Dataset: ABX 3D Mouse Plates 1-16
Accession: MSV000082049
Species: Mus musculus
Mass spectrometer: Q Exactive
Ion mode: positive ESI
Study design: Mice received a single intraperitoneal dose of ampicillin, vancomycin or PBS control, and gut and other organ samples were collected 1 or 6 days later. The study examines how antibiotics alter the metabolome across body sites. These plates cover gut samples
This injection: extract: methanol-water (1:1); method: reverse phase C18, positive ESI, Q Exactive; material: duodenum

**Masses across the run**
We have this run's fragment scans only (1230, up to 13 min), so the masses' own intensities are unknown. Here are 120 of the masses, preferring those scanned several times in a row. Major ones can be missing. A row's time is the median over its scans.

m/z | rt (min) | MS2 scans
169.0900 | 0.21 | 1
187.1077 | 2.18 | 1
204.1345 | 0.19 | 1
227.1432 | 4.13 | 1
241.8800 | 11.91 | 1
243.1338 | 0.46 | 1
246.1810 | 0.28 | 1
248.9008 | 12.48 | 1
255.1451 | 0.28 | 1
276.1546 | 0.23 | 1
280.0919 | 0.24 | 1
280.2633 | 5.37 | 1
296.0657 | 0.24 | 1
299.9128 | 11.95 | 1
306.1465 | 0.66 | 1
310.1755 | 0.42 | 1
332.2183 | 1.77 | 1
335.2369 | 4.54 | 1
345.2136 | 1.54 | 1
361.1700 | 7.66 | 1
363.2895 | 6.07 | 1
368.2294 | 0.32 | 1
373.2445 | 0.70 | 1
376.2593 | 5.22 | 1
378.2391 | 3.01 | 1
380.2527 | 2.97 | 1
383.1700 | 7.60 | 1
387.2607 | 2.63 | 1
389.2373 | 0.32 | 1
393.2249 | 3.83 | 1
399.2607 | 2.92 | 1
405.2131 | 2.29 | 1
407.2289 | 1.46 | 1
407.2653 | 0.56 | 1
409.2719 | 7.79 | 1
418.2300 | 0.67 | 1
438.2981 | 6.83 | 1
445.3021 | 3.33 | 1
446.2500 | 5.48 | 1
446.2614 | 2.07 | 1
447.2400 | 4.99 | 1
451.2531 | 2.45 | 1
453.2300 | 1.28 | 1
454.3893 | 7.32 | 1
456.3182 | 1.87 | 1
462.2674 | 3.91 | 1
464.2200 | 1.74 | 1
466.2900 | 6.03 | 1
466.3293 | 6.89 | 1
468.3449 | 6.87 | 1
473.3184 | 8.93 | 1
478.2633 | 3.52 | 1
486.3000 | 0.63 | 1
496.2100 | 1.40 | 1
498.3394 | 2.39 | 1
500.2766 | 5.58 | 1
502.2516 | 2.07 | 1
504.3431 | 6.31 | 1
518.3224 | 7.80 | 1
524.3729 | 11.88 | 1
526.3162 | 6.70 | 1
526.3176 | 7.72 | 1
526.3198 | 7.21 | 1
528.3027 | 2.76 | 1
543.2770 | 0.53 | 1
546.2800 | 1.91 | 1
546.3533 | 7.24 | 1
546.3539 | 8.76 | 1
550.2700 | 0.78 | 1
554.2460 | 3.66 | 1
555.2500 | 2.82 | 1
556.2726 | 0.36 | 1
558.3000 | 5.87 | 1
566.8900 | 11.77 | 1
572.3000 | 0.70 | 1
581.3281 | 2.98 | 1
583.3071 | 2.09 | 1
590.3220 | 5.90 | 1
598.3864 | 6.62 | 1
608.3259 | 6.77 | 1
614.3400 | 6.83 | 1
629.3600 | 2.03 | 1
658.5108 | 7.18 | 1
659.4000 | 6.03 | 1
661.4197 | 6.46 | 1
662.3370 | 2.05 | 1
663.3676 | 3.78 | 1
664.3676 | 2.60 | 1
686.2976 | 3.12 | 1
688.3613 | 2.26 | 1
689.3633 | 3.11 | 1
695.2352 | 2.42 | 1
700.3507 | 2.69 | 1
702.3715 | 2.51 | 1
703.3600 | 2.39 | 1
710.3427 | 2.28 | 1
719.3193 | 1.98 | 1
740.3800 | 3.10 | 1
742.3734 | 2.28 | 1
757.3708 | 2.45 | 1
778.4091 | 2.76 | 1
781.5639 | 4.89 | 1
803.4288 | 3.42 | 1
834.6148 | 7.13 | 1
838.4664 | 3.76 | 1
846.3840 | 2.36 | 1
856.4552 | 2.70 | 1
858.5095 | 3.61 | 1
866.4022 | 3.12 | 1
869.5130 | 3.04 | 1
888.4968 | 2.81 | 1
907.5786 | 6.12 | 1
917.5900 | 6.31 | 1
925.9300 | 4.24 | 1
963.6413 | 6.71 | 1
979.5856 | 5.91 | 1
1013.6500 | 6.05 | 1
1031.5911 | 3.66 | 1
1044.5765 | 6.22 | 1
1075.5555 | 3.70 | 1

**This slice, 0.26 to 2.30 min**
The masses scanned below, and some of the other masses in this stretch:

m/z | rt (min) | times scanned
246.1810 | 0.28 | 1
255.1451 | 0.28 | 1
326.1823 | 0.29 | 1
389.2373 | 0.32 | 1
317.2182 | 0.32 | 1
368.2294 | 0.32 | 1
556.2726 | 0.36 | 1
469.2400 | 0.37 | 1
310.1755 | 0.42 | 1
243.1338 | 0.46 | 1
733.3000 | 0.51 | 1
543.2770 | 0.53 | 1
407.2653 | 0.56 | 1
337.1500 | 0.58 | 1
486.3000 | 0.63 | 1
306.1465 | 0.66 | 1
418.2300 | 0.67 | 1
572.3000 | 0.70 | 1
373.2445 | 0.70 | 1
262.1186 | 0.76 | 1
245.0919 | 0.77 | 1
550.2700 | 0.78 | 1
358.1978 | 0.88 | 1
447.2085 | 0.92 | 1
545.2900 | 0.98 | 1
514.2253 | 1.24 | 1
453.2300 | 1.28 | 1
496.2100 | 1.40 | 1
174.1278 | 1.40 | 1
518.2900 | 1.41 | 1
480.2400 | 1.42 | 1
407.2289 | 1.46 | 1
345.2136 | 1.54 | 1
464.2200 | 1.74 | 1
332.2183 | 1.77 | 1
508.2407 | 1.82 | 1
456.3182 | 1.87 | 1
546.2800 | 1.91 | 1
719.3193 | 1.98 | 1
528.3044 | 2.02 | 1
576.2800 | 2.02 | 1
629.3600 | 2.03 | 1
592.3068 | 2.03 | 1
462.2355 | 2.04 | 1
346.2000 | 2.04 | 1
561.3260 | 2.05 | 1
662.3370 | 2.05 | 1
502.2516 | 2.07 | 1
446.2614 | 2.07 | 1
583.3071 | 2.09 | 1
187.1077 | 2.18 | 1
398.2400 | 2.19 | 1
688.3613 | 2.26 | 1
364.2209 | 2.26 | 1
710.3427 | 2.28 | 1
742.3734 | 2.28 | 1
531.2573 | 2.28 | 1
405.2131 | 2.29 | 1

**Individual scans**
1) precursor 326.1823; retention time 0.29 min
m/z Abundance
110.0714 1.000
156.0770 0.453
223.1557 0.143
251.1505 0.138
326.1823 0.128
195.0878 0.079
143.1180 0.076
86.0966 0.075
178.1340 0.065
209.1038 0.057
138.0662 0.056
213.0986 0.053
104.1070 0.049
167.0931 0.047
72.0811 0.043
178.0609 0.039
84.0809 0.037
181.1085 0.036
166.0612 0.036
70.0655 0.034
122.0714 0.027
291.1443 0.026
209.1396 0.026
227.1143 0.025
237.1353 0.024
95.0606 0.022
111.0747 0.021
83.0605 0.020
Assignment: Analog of Histidinyl-Leucine (CC(C)CC(NC(=O)C(N)Cc1c[nH]cn1)C(=O)O); mass difference +57.0215, +C2H3NO. Formula C14H23N5O4, [M+H]+. Probably a glycine residue added; the site is not known. The formula is firmer than the structure.
Assigned peaks:
- m/z 70.0655 C4H8N+
- m/z 72.0811 C4H10N+
- m/z 83.0605 C4H7N2+
- m/z 84.0809 C5H10N+
- m/z 86.0966 C5H12N+
- m/z 95.0606 C5H7N2+
- m/z 110.0714 C5H8N3+
- m/z 138.0662 C6H8N3O+ (C8H16N2O3 lost)
- m/z 143.1180 C7H15N2O+ (C7H9N3O3 lost)
- m/z 156.0770 C6H10N3O2+ (C8H14N2O2 lost)
- m/z 166.0612 C7H8N3O2+ (C7H16N2O2 lost)
- m/z 167.0931 C7H11N4O+ (C7H13NO3 lost)
- m/z 178.1340 C10H16N3+ (C4H8N2O4 lost)
- m/z 195.0878 C8H11N4O2+ (C6H13NO2 lost)
- m/z 213.0986 C8H13N4O3+ (C6H11NO lost)
- m/z 223.1557 C11H19N4O+ (C3H5NO3 lost)
- m/z 251.1505 C12H19N4O2+ (C2H5NO2 lost)
- m/z 326.1823 C14H24N5O4+ (precursor)

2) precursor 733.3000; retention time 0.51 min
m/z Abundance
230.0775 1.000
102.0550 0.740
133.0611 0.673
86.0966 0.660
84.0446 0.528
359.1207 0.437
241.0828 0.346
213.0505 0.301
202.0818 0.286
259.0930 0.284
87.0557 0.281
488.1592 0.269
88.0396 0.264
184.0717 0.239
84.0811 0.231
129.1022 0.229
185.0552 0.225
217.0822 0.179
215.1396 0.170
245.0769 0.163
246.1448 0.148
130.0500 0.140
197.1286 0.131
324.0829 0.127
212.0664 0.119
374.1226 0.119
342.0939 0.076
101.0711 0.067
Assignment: Likely formula C28H44N8O15 ([M+H]+, ion C28H45N8O15+).
Assigned peaks:
- m/z 84.0446 C4H6NO+
- m/z 84.0811 C5H10N+
- m/z 86.0966 C5H12N+
- m/z 87.0557 C3H7N2O+
- m/z 88.0396 C3H6NO2+
- m/z 101.0711 C4H9N2O+
- m/z 102.0550 C4H8NO2+
- m/z 130.0500 C5H8NO3+
- m/z 133.0611 C4H9N2O3+
- m/z 184.0717 C7H10N3O3+
- m/z 185.0552 C7H9N2O4+
- m/z 197.1286 C10H17N2O2+
- m/z 202.0818 C7H12N3O4+
- m/z 212.0664 C8H10N3O4+
- m/z 213.0505 C8H9N2O5+
- m/z 215.1396 C10H19N2O3+
- m/z 217.0822 C8H13N2O5+
- m/z 230.0775 C8H12N3O5+
- m/z 245.0769 C9H13N2O6+
- m/z 246.1448 C10H20N3O4+
- m/z 259.0930 C10H15N2O6+
- m/z 324.0829 C13H14N3O7+
- m/z 488.1592 C13H26N7O13+

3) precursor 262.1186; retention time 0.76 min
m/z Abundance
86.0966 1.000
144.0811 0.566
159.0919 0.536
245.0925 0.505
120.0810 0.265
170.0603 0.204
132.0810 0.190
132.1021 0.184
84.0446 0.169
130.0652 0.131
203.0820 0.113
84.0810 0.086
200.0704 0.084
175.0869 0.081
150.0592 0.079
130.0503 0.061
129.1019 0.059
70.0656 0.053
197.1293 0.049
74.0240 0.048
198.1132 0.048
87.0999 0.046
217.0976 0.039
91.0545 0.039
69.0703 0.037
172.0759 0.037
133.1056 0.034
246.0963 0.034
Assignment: Trp-gly, NC(Cc1c[nH]c2ccccc12)C(=O)NCC(=O)O or a close isomer (C13H15N3O3, [M+H]+). Class: Carboxylic acids and derivatives.
Assigned peaks:
- m/z 70.0656 C4H8N+ (C9H8N2O3 lost)
- m/z 74.0240 C2H4NO2+ (C11H12N2O lost)
- m/z 84.0446 C4H6NO+ (C9H10N2O2 lost)
- m/z 84.0810 C5H10N+ (C8H6N2O3 lost)
- m/z 86.0966 C5H12N+ (C8H4N2O3 lost)
- m/z 120.0810 C8H10N+ (C5H6N2O3 lost)
- m/z 130.0503 C5H8NO3+ (C8H8N2 lost)
- m/z 130.0652 C9H8N+ (C4H8N2O3 lost)
- m/z 132.0810 C9H10N+ (C4H6N2O3 lost)
- m/z 144.0811 C10H10N+ (C3H6N2O3 lost)
- m/z 159.0919 C10H11N2+ (C3H5NO3 lost)
- m/z 170.0603 C11H8NO+ (C2H8N2O2 lost)
- m/z 175.0869 C10H11N2O+ (C3H5NO2 lost)
- m/z 200.0704 C12H10NO2+ (CH6N2O lost)
- m/z 203.0820 C11H11N2O2+ (C2H5NO lost)
- m/z 245.0925 C13H13N2O3+ (NH3 lost)
Candidates for C13H15N3O3 [M+H]+, with the chance of each:
- Trp-gly, NC(Cc1c[nH]c2ccccc12)C(=O)NCC(=O)O 0.46
- none of these 0.54

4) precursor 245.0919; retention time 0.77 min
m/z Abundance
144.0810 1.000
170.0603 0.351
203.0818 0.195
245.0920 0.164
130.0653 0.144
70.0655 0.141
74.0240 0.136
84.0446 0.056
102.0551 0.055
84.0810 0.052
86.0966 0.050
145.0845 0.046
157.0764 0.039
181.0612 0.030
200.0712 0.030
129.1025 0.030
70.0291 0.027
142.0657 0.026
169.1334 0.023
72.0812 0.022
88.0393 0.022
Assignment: Comes out with scan 3, and together they fit one molecule, C13H15N3O3, as [M+H]+ there and [M+H-NH3]+ here. The ion is then C13H13N2O3+.
Assigned peaks:
- m/z 70.0655 C4H8N+ (C9H5NO3 lost)
- m/z 74.0240 C2H4NO2+ (C11H9NO lost)
- m/z 84.0446 C4H6NO+ (C9H7NO2 lost)
- m/z 102.0551 C4H8NO2+ (C9H5NO lost)
- m/z 130.0653 C9H8N+ (C4H5NO3 lost)
- m/z 144.0810 C10H10N+ (C3H3NO3 lost)
- m/z 170.0603 C11H8NO+ (C2H5NO2 lost)
- m/z 203.0818 C11H11N2O2+ (C2H2O lost)
- m/z 245.0920 C13H13N2O3+ (precursor)

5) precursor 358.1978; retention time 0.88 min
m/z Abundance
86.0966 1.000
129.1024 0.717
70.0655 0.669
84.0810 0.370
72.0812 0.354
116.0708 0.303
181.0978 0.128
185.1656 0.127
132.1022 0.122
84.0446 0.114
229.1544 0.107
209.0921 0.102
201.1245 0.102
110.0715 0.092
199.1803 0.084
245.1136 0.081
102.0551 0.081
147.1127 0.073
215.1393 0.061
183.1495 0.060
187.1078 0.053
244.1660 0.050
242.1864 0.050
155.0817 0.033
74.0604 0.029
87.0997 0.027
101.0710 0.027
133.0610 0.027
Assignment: Likely formula C16H27N3O6 ([M+H]+, ion C16H28N3O6+).
Assigned peaks:
- m/z 70.0655 C4H8N+
- m/z 72.0812 C4H10N+
- m/z 84.0446 C4H6NO+
- m/z 84.0810 C5H10N+
- m/z 86.0966 C5H12N+
- m/z 102.0551 C4H8NO2+
- m/z 110.0715 C5H8N3+
- m/z 116.0708 C5H10NO2+
- m/z 132.1022 C6H14NO2+
- m/z 147.1127 C6H15N2O2+
- m/z 181.0978 C9H13N2O2+ (C7H15NO4 lost)
- m/z 183.1495 C10H19N2O+ (C6H9NO5 lost)
- m/z 185.1656 C10H21N2O+ (C6H7NO5 lost)
- m/z 187.1078 C8H15N2O3+ (C8H13NO3 lost)
- m/z 199.1803 C11H23N2O+ (C5H5NO5 lost)
- m/z 201.1245 C9H17N2O3+ (C7H11NO3 lost)
- m/z 209.0921 C10H13N2O3+ (C6H15NO3 lost)
- m/z 215.1393 C10H19N2O3+ (C6H9NO3 lost)
- m/z 229.1544 C11H21N2O3+ (C5H7NO3 lost)
- m/z 242.1864 C12H24N3O2+ (C4H4O4 lost)
- m/z 244.1660 C11H22N3O3+ (C5H6O3 lost)
- m/z 245.1136 C10H17N2O5+ (C6H11NO lost)
Candidates for C16H27N3O6 [M+H]+, with the chance of each:
- Pro-Glu-Ile, CCC(C)C(NC(=O)C(CCC(=O)O)NC(=O)C1CCCN1)C(=O)O 0.12
- Glu-Ile-Pro, CCC(C)C(NC(=O)C(N)CCC(=O)O)C(=O)N1CCCC1C(=O)O 0.03
- none of these 0.85

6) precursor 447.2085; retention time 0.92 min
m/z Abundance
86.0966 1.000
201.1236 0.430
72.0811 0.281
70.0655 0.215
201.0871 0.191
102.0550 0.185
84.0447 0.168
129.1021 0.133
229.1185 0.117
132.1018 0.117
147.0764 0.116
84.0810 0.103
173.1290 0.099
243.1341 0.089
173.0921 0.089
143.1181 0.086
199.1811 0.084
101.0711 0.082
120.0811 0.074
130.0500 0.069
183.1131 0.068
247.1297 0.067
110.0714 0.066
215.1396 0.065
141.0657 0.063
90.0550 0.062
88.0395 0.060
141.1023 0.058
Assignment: Likely formula C18H30N4O9 ([M+H]+, ion C18H31N4O9+).
Assigned peaks:
- m/z 70.0655 C4H8N+
- m/z 72.0811 C4H10N+
- m/z 84.0447 C4H6NO+
- m/z 84.0810 C5H10N+
- m/z 86.0966 C5H12N+
- m/z 88.0395 C3H6NO2+
- m/z 90.0550 C3H8NO2+
- m/z 101.0711 C4H9N2O+
- m/z 102.0550 C4H8NO2+
- m/z 110.0714 C5H8N3+
- m/z 120.0811 C8H10N+
- m/z 130.0500 C5H8NO3+
- m/z 132.1018 C6H14NO2+
- m/z 141.0657 C6H9N2O2+
- m/z 141.1023 C7H13N2O+
- m/z 143.1181 C7H15N2O+
- m/z 147.0764 C5H11N2O3+
- m/z 173.0921 C7H13N2O3+
- m/z 173.1290 C8H17N2O2+
- m/z 183.1131 C9H15N2O2+
- m/z 199.1811 C11H23N2O+
- m/z 201.0871 C8H13N2O4+
- m/z 201.1236 C9H17N2O3+
- m/z 215.1396 C10H19N2O3+
- m/z 229.1185 C10H17N2O4+
- m/z 243.1341 C11H19N2O4+
- m/z 247.1297 C10H19N2O5+

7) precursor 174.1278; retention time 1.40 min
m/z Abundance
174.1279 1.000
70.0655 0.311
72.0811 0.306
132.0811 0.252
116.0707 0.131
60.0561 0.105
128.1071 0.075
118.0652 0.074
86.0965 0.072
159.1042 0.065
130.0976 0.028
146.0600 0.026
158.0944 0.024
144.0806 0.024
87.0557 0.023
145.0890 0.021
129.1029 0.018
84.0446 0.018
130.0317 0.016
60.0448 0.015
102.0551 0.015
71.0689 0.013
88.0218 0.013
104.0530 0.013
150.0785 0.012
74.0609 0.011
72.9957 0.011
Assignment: Likely formula C12H15N ([M+H]+, ion C12H16N+).
Assigned peaks:
- m/z 70.0655 C4H8N+ (C8H8 lost)
- m/z 72.0811 C4H10N+ (C8H6 lost)
- m/z 86.0965 C5H12N+ (C7H4 lost)
- m/z 118.0652 C8H8N+ (C4H8 lost)
- m/z 132.0811 C9H10N+ (C3H6 lost)
- m/z 144.0806 C10H10N+ (C2H6 lost)
- m/z 159.1042 C11H13N+•
- m/z 174.1279 C12H16N+ (precursor)
Candidates for C12H15N [M+H]+, with the chance of each:
- 2,2,4-Trimethyl-1,2-dihydroquinoline, CC1=CC(C)(C)Nc2ccccc21 0.18
- none of these 0.82

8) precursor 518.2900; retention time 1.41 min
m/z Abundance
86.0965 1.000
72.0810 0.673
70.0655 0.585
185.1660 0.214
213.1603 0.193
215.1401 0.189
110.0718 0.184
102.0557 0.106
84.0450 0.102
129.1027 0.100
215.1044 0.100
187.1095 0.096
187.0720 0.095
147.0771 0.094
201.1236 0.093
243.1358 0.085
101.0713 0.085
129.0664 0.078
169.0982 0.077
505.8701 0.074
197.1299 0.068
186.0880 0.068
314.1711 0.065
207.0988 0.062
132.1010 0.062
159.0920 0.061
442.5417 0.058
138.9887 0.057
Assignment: By mass alone: 159.0920 C10H11N2+, 147.0771 C5H11N2O3+, 129.0664 C5H9N2O2+, 101.0713 C4H9N2O+, 86.0965 C5H12N+, 84.0450 C4H6NO+, 72.0810 C4H10N+, 70.0655 C4H8N+. Often a marker: 86.0965 (leucine or isoleucine immonium), 70.0655 (proline immonium); isomers are possible. Formula: undetermined. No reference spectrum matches.

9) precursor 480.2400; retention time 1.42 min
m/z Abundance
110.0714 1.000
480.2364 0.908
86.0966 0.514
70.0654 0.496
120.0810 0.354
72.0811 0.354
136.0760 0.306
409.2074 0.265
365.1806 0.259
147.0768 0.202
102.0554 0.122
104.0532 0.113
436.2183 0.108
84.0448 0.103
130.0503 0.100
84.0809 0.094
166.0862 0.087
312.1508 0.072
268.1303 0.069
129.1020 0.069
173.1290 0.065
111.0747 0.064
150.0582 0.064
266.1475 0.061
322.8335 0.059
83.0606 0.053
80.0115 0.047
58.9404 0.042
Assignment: By mass alone: 173.1290 C8H17N2O2+, 147.0768 C5H11N2O3+, 136.0760 C8H10NO+, 130.0503 C5H8NO3+, 120.0810 C8H10N+, 110.0714 C5H8N3+, 102.0554 C4H8NO2+, 86.0966 C5H12N+, 84.0809 C5H10N+, 84.0448 C4H6NO+, 83.0606 C4H7N2+, 72.0811 C4H10N+, 70.0654 C4H8N+. Often a marker: 136.0760 (tyrosine immonium), 120.0810 (phenylalanine immonium), 110.0714 (histidine immonium); isomers are possible. Formula: undetermined. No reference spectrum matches.

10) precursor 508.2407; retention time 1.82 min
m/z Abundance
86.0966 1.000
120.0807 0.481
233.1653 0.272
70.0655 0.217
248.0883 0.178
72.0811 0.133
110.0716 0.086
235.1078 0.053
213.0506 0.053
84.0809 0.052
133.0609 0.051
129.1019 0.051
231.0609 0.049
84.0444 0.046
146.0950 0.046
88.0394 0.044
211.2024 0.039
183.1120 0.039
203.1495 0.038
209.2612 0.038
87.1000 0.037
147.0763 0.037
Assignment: Ion formula C23H34N5O8+; adduct and structure open.
Assigned peaks:
- m/z 70.0655 C4H8N+
- m/z 72.0811 C4H10N+
- m/z 84.0444 C4H6NO+
- m/z 84.0809 C5H10N+
- m/z 86.0966 C5H12N+
- m/z 88.0394 C3H6NO2+
- m/z 110.0716 C5H8N3+
- m/z 120.0807 C8H10N+
- m/z 133.0609 C4H9N2O3+
- m/z 213.0506 C8H9N2O5+
- m/z 231.0609 C8H11N2O6+
- m/z 233.1653 C14H21N2O+
- m/z 235.1078 C12H15N2O3+
- m/z 248.0883 C8H14N3O6+

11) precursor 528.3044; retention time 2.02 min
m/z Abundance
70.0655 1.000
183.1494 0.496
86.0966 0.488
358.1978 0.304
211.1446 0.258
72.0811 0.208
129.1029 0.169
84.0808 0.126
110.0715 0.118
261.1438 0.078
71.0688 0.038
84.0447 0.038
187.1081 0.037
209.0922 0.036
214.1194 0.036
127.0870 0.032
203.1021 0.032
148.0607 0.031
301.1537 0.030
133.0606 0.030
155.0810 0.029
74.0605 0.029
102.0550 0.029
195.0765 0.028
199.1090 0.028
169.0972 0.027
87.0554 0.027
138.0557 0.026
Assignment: Ion formula probably C24H42N5O8+.
Assigned peaks:
- m/z 70.0655 C4H8N+
- m/z 72.0811 C4H10N+
- m/z 84.0808 C5H10N+
- m/z 86.0966 C5H12N+
- m/z 110.0715 C5H8N3+
- m/z 183.1494 C10H19N2O+
- m/z 211.1446 C11H19N2O2+
- m/z 358.1978 C16H28N3O6+ (C8H14N2O2 lost)

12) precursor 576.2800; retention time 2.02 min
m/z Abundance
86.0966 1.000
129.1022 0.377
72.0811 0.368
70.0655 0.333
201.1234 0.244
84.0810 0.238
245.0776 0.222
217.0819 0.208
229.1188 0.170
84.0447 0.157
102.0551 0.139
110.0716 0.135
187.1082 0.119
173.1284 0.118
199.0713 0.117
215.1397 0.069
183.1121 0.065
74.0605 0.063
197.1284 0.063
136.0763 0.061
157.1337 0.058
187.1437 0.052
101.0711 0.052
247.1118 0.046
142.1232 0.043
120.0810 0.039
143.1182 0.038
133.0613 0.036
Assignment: By mass alone: 173.1284 C8H17N2O2+, 157.1337 C8H17N2O+, 136.0763 C8H10NO+, 110.0716 C5H8N3+, 102.0551 C4H8NO2+, 101.0711 C4H9N2O+, 86.0966 C5H12N+, 84.0810 C5H10N+, 84.0447 C4H6NO+, 74.0605 C3H8NO+, 72.0811 C4H10N+, 70.0655 C4H8N+. Often a marker: 86.0966 (leucine or isoleucine immonium), 84.0810 (lysine or pipecolate immonium), 84.0447 (glutamate or glutamine fragment); isomers are possible. Formula: undetermined. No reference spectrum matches.

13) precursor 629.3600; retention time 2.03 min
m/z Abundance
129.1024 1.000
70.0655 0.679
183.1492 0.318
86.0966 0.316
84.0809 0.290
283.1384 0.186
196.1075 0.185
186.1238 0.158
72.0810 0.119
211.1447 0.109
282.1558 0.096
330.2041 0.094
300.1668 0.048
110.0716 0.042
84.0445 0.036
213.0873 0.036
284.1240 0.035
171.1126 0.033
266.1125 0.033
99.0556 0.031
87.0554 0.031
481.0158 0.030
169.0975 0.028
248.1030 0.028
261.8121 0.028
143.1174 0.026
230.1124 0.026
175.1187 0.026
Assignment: Ion formula probably C27H49N8O9+. A better scan would help confirm this.
Assigned peaks:
- m/z 70.0655 C4H8N+
- m/z 72.0810 C4H10N+
- m/z 84.0809 C5H10N+
- m/z 86.0966 C5H12N+
- m/z 110.0716 C5H8N3+
- m/z 183.1492 C10H19N2O+
- m/z 186.1238 C8H16N3O2+
- m/z 196.1075 C9H14N3O2+
- m/z 211.1447 C11H19N2O2+
- m/z 283.1384 C11H23O8+
- m/z 330.2041 C16H24N7O+

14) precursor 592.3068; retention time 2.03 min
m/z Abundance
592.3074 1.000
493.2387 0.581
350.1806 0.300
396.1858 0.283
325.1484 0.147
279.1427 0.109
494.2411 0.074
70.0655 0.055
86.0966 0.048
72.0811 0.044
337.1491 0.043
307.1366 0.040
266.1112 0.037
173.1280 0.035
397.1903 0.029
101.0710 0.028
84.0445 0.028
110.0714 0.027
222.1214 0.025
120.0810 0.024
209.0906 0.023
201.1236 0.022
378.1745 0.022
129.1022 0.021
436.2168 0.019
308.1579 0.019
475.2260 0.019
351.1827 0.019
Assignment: Ion formula probably C25H43N7NaO8+.
Assigned peaks:
- m/z 70.0655 C4H8N+
- m/z 72.0811 C4H10N+
- m/z 84.0445 C4H6NO+
- m/z 86.0966 C5H12N+
- m/z 101.0710 C4H9N2O+
- m/z 110.0714 C5H8N3+
- m/z 120.0810 C8H10N+
- m/z 173.1280 C8H17N2O2+
- m/z 222.1214 C9H17N3NaO2+
- m/z 266.1112 C10H17N3NaO4+
- m/z 279.1427 C11H20N4NaO3+
- m/z 325.1484 C12H22N4NaO5+
- m/z 337.1491 C13H22N4NaO5+
- m/z 493.2387 C20H34N6NaO7+ (C5H9NO lost)
- m/z 592.3074 C25H43N7NaO8+ (precursor)

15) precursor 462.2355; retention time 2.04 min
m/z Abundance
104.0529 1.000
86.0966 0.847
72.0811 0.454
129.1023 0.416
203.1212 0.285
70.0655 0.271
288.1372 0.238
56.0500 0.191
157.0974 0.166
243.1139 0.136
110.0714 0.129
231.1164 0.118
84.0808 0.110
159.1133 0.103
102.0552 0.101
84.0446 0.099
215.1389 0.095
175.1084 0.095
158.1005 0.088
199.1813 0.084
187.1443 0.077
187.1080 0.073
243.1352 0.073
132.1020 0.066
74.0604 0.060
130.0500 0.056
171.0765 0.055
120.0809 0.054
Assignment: Ion formula probably C19H36N5O6S+.
Assigned peaks:
- m/z 56.0500 C3H6N+
- m/z 70.0655 C4H8N+
- m/z 72.0811 C4H10N+
- m/z 74.0604 C3H8NO+
- m/z 84.0446 C4H6NO+
- m/z 84.0808 C5H10N+
- m/z 86.0966 C5H12N+
- m/z 102.0552 C4H8NO2+
- m/z 104.0529 C4H10NS+
- m/z 110.0714 C5H8N3+
- m/z 120.0809 C8H10N+
- m/z 130.0500 C5H8NO3+
- m/z 132.1020 C6H14NO2+
- m/z 157.0974 C7H13N2O2+
- m/z 158.1005 C8H16NS+
- m/z 159.1133 C7H15N2O2+
- m/z 171.0765 C7H11N2O3+
- m/z 175.1084 C7H15N2O3+
- m/z 187.1080 C8H15N2O3+
- m/z 187.1443 C9H19N2O2+
- m/z 199.1813 C11H23N2O+
- m/z 203.1212 C9H19N2OS+
- m/z 215.1389 C10H19N2O3+
- m/z 243.1139 C14H15N2O2+
- m/z 243.1352 C11H19N2O4+
- m/z 288.1372 C12H22N3O3S+ (C7H14N2O3 lost)

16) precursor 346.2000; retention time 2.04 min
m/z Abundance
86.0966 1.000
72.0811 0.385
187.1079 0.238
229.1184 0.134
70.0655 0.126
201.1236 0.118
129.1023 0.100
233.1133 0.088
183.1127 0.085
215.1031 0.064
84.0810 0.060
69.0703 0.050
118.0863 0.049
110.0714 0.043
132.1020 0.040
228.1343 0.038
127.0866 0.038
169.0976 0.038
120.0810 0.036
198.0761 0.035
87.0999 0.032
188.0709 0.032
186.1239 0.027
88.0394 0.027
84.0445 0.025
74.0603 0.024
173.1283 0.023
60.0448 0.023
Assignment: By mass alone: 86.0966 C5H12N+, 84.0810 C5H10N+, 72.0811 C4H10N+, 70.0655 C4H8N+, 69.0703 C5H9+. Often a marker: 86.0966 (leucine or isoleucine immonium); isomers are possible. Formula: undetermined. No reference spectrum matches.

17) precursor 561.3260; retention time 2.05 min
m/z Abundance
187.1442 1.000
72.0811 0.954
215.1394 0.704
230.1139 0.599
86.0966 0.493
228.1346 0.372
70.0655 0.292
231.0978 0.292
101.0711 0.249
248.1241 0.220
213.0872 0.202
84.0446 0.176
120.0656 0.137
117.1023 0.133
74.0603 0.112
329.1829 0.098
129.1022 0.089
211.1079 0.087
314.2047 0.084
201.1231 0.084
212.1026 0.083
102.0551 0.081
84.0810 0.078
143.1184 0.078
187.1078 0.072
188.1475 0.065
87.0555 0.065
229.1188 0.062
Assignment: Likely formula C24H44N6O9 ([M+H]+, ion C24H45N6O9+).
Assigned peaks:
- m/z 70.0655 C4H8N+
- m/z 72.0811 C4H10N+
- m/z 74.0603 C3H8NO+
- m/z 84.0446 C4H6NO+
- m/z 84.0810 C5H10N+
- m/z 86.0966 C5H12N+
- m/z 87.0555 C3H7N2O+
- m/z 101.0711 C4H9N2O+
- m/z 102.0551 C4H8NO2+
- m/z 117.1023 C5H13N2O+
- m/z 120.0656 C4H10NO3+
- m/z 143.1184 C7H15N2O+
- m/z 187.1078 C8H15N2O3+
- m/z 187.1442 C9H19N2O2+
- m/z 201.1231 C9H17N2O3+
- m/z 211.1079 C10H15N2O3+
- m/z 212.1026 C9H14N3O3+
- m/z 213.0872 C9H13N2O4+
- m/z 215.1394 C10H19N2O3+
- m/z 228.1346 C10H18N3O3+
- m/z 229.1188 C10H17N2O4+
- m/z 230.1139 C9H16N3O4+
- m/z 231.0978 C9H15N2O5+
- m/z 248.1241 C9H18N3O5+
- m/z 314.2047 C10H28N5O6+
- m/z 329.1829 C14H25N4O5+

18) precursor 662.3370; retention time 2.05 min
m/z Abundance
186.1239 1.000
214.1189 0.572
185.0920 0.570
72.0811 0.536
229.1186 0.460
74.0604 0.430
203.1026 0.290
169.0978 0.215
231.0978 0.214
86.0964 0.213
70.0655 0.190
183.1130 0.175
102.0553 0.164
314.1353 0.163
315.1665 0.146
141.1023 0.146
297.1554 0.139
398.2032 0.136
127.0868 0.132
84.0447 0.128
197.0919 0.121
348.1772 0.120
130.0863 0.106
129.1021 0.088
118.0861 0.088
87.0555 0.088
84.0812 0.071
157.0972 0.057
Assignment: Likely formula C27H47N7O12 ([M+H]+, ion C27H48N7O12+).
Assigned peaks:
- m/z 70.0655 C4H8N+
- m/z 72.0811 C4H10N+
- m/z 74.0604 C3H8NO+
- m/z 84.0447 C4H6NO+
- m/z 84.0812 C5H10N+
- m/z 86.0964 C5H12N+
- m/z 87.0555 C3H7N2O+
- m/z 102.0553 C4H8NO2+
- m/z 118.0861 C5H12NO2+
- m/z 127.0868 C6H11N2O+
- m/z 130.0863 C6H12NO2+
- m/z 141.1023 C7H13N2O+
- m/z 157.0972 C7H13N2O2+
- m/z 169.0978 C8H13N2O2+
- m/z 183.1130 C9H15N2O2+
- m/z 185.0920 C8H13N2O3+
- m/z 186.1239 C8H16N3O2+
- m/z 197.0919 C9H13N2O3+
- m/z 203.1026 C8H15N2O4+
- m/z 214.1189 C9H16N3O3+
- m/z 229.1186 C10H17N2O4+
- m/z 231.0978 C9H15N2O5+
Candidates for C27H47N7O12 [M+H]+, with the chance of each:
- CC(C)C(NC(=O)C(CCC(=O)O)NC(=O)C(NC(=O)C(NC(=O)C(NC(=O)C(N)CC(N)=O)C(C)C)C(C)O)C(C)O)C(=O)O (in silico) 0.20
- none of these 0.80

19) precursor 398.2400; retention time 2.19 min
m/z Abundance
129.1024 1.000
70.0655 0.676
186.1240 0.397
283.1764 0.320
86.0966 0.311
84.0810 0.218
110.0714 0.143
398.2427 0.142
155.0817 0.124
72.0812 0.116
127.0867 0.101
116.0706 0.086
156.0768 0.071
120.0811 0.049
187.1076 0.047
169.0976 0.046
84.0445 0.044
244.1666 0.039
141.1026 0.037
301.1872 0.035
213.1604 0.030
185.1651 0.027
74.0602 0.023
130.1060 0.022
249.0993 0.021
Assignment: Likely formula C18H31N5O5 ([M+H]+, ion C18H32N5O5+). Class: Polypeptides.
Assigned peaks:
- m/z 70.0655 C4H8N+
- m/z 72.0812 C4H10N+
- m/z 84.0445 C4H6NO+
- m/z 84.0810 C5H10N+
- m/z 86.0966 C5H12N+
- m/z 110.0714 C5H8N3+
- m/z 116.0706 C5H10NO2+
- m/z 120.0811 C8H10N+
- m/z 127.0867 C6H11N2O+
- m/z 155.0817 C7H11N2O2+
- m/z 156.0768 C6H10N3O2+
- m/z 169.0976 C8H13N2O2+
- m/z 186.1240 C8H16N3O2+
- m/z 187.1076 C8H15N2O3+
- m/z 283.1764 C13H23N4O3+ (C5H9NO2 lost)
- m/z 398.2427 C18H32N5O5+ (precursor)
Candidates for C18H31N5O5 [M+H]+, with the chance of each:
- NCCCCC(NC(=O)CNC(=O)C1CCCN1)C(=O)N1CCCC1C(=O)O (in silico) 0.22
- none of these 0.78

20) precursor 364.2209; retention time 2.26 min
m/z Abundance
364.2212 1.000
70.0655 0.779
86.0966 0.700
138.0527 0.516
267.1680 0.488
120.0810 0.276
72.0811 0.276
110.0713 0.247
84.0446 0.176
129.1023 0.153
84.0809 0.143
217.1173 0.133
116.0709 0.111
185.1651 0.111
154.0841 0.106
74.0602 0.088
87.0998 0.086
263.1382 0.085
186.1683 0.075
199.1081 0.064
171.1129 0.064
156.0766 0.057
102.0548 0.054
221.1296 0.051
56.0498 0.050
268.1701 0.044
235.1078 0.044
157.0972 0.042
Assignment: Likely formula C17H31N3O4 ([M+Na]+, ion C17H31N3NaO4+).
Assigned peaks:
- m/z 56.0498 C3H6N+
- m/z 70.0655 C4H8N+
- m/z 72.0811 C4H10N+
- m/z 74.0602 C3H8NO+
- m/z 84.0446 C4H6NO+
- m/z 84.0809 C5H10N+
- m/z 86.0966 C5H12N+
- m/z 102.0548 C4H8NO2+
- m/z 110.0713 C5H8N3+
- m/z 116.0709 C5H10NO2+
- m/z 120.0810 C8H10N+
- m/z 138.0527 C5H9NNaO2+
- m/z 154.0841 C6H13NNaO2+
- m/z 156.0766 C6H10N3O2+
- m/z 157.0972 C7H13N2O2+
- m/z 171.1129 C8H15N2O2+ (C9H16NNaO2 lost)
- m/z 185.1651 C10H21N2O+ (C7H10NNaO3 lost)
- m/z 199.1081 C9H15N2O3+ (C8H16NNaO lost)
- m/z 267.1680 C12H24N2NaO3+ (C5H7NO lost)
- m/z 364.2212 C17H31N3NaO4+ (precursor)
Candidates for C17H31N3O4 [M+Na]+, with the chance of each:
- Ile-Leu-Pro, CCC(C)C(N)C(=O)NC(CC(C)C)C(=O)N1CCCC1C(=O)O 0.06
- Ile-Ile-Pro, CCC(C)C(N)C(=O)NC(C(=O)N1CCCC1C(=O)O)C(C)CC 0.05
- none of these 0.89

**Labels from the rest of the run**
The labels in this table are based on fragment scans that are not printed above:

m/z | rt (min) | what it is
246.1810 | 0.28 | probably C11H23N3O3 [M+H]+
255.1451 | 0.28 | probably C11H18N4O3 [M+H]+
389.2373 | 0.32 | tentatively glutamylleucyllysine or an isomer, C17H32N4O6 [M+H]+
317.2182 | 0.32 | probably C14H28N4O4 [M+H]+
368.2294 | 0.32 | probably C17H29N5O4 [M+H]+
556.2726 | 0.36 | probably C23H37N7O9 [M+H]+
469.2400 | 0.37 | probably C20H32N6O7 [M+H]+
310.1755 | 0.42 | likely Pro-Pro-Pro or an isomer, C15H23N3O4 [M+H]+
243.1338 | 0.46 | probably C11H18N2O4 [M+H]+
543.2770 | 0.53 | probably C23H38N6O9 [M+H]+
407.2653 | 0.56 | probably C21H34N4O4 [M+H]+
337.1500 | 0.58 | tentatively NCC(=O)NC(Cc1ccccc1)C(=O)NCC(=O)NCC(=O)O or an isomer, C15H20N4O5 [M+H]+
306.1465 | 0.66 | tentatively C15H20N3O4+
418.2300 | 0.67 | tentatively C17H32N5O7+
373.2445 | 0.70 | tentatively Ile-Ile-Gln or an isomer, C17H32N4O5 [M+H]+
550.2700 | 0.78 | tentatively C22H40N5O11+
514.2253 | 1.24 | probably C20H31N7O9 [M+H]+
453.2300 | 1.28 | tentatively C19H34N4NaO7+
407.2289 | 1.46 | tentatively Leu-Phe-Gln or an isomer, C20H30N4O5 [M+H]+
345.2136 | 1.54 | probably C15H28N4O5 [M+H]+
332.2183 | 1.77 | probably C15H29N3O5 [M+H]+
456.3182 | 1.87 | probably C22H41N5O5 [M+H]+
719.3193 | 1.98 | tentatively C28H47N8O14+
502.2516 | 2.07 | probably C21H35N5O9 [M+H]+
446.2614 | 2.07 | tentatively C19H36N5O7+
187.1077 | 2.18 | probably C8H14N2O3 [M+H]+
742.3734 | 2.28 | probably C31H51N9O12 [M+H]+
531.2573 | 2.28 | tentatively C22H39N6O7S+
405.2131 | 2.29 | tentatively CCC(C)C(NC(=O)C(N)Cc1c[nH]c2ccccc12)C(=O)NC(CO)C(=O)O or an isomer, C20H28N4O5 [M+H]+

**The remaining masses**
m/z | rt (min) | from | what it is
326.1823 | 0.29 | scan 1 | probably C14H23N5O4 [M+H]+
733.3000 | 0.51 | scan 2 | probably C28H44N8O15 [M+H]+
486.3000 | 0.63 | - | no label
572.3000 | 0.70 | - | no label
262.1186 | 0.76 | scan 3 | Trp-gly or an isomer, C13H15N3O3 [M+H]+
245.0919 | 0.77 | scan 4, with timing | probably [M+H-NH3]+ of the molecule that gives 262.1186 (Trp-gly or an isomer)
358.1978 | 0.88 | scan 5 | probably C16H27N3O6 [M+H]+
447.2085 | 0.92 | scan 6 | probably C18H30N4O9 [M+H]+
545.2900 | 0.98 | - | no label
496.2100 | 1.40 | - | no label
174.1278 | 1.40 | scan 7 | probably C12H15N [M+H]+
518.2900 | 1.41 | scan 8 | no label
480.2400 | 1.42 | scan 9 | no label
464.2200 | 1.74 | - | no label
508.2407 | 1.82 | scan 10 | C23H34N5O8+
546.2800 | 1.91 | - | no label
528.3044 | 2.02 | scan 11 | tentatively C24H42N5O8+
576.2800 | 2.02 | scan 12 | no label
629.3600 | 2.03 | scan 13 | tentatively C27H49N8O9+
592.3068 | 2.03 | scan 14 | tentatively C25H43N7NaO8+
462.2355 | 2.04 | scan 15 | tentatively C19H36N5O6S+
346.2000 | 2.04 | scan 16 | no label
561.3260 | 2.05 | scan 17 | probably C24H44N6O9 [M+H]+
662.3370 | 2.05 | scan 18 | probably C27H47N7O12 [M+H]+
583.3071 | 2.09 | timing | probably [M+Na]+ of the molecule that gives 561.3260 (C24H44N6O9)
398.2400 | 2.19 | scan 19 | probably C18H31N5O5 [M+H]+
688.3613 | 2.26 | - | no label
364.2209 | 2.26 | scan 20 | probably C17H31N3O4 [M+Na]+
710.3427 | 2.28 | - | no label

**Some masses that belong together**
- At 0.76 min, 2 masses probably come from one molecule, Trp-gly or an isomer (C13H15N3O3): 262.1186 [M+H]+ and 245.0919 [M+H-NH3]+.
- At 2.05 min, 2 masses probably come from one molecule, C24H44N6O9: 561.3260 [M+H]+ and 583.3071 [M+Na]+.